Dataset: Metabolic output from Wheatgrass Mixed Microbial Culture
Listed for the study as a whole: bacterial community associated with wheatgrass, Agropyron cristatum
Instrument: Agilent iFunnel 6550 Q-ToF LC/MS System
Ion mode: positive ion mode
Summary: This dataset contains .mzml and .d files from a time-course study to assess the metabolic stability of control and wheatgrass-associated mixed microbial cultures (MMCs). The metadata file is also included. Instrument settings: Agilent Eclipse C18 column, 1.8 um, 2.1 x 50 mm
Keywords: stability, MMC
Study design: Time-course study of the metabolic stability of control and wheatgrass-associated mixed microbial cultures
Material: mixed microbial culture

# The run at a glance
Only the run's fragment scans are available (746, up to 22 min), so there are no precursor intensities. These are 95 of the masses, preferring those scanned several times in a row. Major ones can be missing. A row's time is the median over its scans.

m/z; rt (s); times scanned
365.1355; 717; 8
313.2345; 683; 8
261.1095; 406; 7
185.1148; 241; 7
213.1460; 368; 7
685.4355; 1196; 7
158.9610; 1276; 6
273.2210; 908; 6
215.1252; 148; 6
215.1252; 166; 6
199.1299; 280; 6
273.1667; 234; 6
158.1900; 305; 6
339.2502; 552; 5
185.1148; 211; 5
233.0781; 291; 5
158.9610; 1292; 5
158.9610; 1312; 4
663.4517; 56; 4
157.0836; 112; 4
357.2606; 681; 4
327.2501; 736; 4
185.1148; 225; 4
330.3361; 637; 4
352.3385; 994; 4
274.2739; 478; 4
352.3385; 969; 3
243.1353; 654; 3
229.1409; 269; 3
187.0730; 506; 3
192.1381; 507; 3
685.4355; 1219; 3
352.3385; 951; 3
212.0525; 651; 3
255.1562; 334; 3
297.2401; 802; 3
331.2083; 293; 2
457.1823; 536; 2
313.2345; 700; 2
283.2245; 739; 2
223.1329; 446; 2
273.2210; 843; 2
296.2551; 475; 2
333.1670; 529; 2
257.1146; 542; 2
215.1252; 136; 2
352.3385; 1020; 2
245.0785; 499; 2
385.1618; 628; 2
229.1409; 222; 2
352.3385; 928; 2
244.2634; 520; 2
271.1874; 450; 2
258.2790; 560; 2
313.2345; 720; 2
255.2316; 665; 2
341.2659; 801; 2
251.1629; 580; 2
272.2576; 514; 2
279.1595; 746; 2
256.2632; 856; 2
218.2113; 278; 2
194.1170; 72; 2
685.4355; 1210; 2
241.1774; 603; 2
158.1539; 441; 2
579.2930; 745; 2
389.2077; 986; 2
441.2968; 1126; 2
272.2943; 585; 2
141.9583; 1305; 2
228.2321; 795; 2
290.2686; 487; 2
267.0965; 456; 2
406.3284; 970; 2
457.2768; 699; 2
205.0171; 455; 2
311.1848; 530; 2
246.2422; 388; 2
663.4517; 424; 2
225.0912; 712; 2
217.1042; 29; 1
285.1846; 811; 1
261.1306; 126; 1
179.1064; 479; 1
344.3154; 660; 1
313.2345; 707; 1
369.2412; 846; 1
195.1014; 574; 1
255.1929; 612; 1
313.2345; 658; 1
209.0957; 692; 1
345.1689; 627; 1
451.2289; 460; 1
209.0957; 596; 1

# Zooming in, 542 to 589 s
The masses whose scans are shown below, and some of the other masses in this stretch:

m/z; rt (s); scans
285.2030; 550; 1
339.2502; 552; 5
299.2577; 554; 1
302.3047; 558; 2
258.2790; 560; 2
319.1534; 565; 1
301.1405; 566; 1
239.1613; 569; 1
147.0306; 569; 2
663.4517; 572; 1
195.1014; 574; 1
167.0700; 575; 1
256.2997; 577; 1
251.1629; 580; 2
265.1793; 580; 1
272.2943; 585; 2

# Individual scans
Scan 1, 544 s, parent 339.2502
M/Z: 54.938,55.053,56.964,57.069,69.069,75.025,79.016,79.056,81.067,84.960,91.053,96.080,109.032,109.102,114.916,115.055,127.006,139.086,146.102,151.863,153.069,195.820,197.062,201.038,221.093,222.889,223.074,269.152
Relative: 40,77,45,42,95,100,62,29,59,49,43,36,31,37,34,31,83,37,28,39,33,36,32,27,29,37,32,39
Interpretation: Small ions: 139.086 C7H11N2O+, 96.080 C6H10N+. No confident formula. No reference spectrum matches.

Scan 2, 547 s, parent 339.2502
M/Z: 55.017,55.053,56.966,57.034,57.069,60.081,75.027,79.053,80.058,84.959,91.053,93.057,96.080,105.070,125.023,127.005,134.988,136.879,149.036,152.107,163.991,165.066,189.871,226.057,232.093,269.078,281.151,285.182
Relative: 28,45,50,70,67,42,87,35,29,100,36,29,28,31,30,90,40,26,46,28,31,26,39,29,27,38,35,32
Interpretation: Small ions: 105.070 C8H9+, 60.081 C3H10N+, 57.069 C4H9+, 55.053 C4H7+, 55.017 C3H3O+. No confident formula. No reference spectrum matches.

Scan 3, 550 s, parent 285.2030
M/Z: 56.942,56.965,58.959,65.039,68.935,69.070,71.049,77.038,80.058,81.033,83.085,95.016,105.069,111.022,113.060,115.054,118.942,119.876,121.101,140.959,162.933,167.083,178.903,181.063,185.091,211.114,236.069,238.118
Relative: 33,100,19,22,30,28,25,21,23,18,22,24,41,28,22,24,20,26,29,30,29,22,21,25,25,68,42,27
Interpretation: Small ions: 83.085 C6H11+, 77.038 C6H5+, 71.049 C4H7O+, 69.070 C5H9+, 65.039 C5H5+. No confident formula. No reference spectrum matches.

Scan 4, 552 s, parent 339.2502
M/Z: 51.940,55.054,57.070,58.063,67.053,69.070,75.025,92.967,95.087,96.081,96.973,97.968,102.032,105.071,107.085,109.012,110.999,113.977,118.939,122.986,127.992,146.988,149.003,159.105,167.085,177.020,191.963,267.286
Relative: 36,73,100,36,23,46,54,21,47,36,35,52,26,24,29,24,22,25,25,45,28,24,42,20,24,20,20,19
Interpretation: Small ions: 107.085 C8H11+, 96.081 C6H10N+, 69.070 C5H9+, 57.070 C4H9+, 55.054 C4H7+. No confident formula. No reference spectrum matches.

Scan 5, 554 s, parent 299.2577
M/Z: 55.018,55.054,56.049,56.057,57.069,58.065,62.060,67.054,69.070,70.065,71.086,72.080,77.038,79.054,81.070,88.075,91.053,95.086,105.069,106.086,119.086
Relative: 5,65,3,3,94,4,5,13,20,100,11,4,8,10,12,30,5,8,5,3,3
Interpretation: Small ions: 88.075 C4H10NO+, 70.065 C4H8N+, 69.070 C5H9+, 57.069 C4H9+, 55.054 C4H7+. No confident formula. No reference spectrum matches.

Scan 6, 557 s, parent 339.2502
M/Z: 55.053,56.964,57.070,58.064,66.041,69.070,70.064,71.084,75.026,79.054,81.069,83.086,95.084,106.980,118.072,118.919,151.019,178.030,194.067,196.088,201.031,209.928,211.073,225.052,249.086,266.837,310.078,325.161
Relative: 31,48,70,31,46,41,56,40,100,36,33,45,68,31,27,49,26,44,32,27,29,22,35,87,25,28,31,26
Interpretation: Small ions: 83.086 C6H11+, 79.054 C6H7+, 70.064 C4H8N+, 69.070 C5H9+, 57.070 C4H9+. No confident formula. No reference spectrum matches.

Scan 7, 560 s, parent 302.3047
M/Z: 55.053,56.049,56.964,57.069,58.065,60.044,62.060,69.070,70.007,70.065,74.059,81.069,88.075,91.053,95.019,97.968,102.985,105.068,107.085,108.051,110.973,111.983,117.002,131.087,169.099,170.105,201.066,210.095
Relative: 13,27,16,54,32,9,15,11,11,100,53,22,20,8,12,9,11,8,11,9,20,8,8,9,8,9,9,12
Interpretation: Ion formula C18H40NO2+; adduct and structure open.
Ranked candidates for C18H39NO2 [M+H]+:
  2,2'-(Tetradecylimino)diethanol, CCCCCCCCCCCCCCN(CCO)CCO (14%)
  none of these (86%)

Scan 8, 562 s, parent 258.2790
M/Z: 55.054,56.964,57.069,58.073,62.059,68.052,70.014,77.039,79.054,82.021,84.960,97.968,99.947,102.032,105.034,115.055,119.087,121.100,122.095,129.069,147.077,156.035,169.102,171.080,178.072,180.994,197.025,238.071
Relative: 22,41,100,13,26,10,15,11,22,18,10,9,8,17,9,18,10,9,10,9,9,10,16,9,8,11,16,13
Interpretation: Best ion formula, uncertain: C16H36NO+.

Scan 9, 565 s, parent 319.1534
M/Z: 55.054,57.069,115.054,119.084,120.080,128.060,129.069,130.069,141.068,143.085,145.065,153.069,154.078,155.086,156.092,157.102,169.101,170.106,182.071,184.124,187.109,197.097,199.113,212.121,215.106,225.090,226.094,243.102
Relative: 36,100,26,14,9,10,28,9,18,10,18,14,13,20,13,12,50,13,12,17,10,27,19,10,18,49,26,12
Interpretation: Losses from the precursor: C6H10O5 to 157.102. Ion C18H23O5+, likely [M+H]+ of C18H22O5; structure open.

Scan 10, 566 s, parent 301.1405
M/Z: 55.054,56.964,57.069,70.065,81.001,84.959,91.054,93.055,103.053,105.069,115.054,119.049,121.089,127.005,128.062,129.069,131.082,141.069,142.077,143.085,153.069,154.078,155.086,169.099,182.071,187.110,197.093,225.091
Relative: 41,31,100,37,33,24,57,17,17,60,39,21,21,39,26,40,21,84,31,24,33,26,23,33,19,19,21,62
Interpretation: Losses from the precursor: C5H8O4 to 169.099. Small ions: 129.069 C10H9+, 105.069 C8H9+, 91.054 C7H7+, 57.069 C4H9+, 55.054 C4H7+. No confident formula. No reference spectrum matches.

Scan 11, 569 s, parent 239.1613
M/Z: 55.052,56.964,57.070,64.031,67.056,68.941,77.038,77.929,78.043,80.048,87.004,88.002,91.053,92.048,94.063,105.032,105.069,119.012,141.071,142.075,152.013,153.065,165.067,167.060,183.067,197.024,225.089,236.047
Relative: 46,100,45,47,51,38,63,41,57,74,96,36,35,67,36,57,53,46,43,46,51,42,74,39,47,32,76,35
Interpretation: Small ions: 57.070 C4H9+. No confident formula. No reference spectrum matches.

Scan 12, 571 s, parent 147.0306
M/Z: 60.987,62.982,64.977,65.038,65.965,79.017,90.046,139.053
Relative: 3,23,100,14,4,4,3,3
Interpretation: Likely inorganic or metal-containing ion.

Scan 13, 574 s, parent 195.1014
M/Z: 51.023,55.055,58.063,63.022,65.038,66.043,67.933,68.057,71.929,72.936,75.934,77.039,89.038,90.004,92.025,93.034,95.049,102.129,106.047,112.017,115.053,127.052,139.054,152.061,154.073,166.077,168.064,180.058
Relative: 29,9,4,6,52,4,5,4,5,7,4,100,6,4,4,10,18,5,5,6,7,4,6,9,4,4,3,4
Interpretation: Ion C11H15O3+, likely [M+H]+ of C11H14O3; structure open. Class: Benzene and substituted derivatives.
Ranked candidates for C11H14O3 [M+H]+:
  Butyl paraben, CCCCOC(=O)c1ccc(O)cc1 (35%)
  Ethyl 4-ethoxybenzoate, CCOC(=O)c1ccc(OCC)cc1 (18%)
  4-Butoxybenzoic acid, CCCCOc1ccc(C(=O)O)cc1 (9%)
  none of these (38%)

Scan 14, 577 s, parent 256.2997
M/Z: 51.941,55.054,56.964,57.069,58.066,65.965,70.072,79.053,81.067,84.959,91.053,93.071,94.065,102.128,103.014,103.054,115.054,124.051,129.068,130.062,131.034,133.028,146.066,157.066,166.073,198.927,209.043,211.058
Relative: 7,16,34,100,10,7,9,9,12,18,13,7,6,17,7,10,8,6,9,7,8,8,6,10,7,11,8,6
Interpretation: Ion formula C17H38N+; adduct and structure open. Class: Organonitrogen compounds.

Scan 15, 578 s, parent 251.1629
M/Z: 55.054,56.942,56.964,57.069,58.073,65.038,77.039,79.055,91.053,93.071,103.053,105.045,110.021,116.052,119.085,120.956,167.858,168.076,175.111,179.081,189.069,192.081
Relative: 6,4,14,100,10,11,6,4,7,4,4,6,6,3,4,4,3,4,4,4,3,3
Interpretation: Best ion formula, uncertain: C15H23O3+. This scan alone may not settle the call.

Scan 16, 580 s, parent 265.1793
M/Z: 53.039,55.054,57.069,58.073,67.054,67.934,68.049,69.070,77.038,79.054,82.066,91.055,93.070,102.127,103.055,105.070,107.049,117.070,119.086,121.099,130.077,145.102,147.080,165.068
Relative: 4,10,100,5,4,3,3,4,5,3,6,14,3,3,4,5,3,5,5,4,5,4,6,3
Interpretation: Ion C16H25O3+, likely [M+H]+ of C16H24O3; structure open.

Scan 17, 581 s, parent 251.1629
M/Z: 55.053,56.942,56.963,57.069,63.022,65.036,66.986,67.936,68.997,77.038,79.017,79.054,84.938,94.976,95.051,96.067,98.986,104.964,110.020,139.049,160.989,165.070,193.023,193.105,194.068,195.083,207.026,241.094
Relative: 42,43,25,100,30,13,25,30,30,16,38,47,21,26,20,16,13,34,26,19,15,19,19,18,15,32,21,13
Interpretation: Ion formula C15H23O3+; adduct and structure open. This scan alone may not settle the call. Much of the strong signal is not assigned to this ion.

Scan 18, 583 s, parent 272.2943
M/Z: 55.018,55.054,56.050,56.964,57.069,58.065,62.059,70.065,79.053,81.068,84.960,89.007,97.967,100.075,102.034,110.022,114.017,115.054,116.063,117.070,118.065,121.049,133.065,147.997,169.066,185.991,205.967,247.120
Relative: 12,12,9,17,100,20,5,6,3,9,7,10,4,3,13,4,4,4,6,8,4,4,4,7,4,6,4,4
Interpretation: Small ions: 58.065 C3H8N+, 57.069 C4H9+, 56.050 C3H6N+, 55.054 C4H7+, 55.018 C3H3O+. Candidate ion formulas, none certain: C17H38NO+, score 0.67. The first would be C17H37NO as [M+H]+. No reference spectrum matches.

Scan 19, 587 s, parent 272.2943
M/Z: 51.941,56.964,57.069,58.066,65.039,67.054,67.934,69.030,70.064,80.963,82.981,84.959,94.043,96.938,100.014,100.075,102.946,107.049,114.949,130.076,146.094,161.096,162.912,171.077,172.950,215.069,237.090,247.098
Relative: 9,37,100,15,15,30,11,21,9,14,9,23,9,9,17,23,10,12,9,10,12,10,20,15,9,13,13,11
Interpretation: Small ions: 70.064 C4H8N+, 67.054 C5H7+, 65.039 C5H5+, 58.066 C3H8N+, 57.069 C4H9+. No confident formula. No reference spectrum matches.

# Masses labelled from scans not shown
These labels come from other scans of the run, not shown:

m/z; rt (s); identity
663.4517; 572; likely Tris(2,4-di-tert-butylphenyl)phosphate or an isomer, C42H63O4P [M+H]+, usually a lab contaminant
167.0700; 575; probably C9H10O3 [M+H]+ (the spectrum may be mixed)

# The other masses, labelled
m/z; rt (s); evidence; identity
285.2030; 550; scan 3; unknown
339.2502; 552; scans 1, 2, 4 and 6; unknown
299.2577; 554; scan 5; unknown
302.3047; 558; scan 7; C18H40NO2+
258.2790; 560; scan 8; tentatively C16H36NO+
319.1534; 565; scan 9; probably C18H22O5 [M+H]+
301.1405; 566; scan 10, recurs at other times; unknown (perhaps background, or a peak's tail)
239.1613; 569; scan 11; unknown
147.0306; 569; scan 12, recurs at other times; probably an inorganic or metal-containing ion (perhaps background, or a peak's tail)
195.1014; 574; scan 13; probably C11H14O3 [M+H]+
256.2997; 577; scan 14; C17H38N+
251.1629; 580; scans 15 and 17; tentatively C15H23O3+
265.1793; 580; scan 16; probably C16H24O3 [M+H]+
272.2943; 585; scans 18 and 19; unknown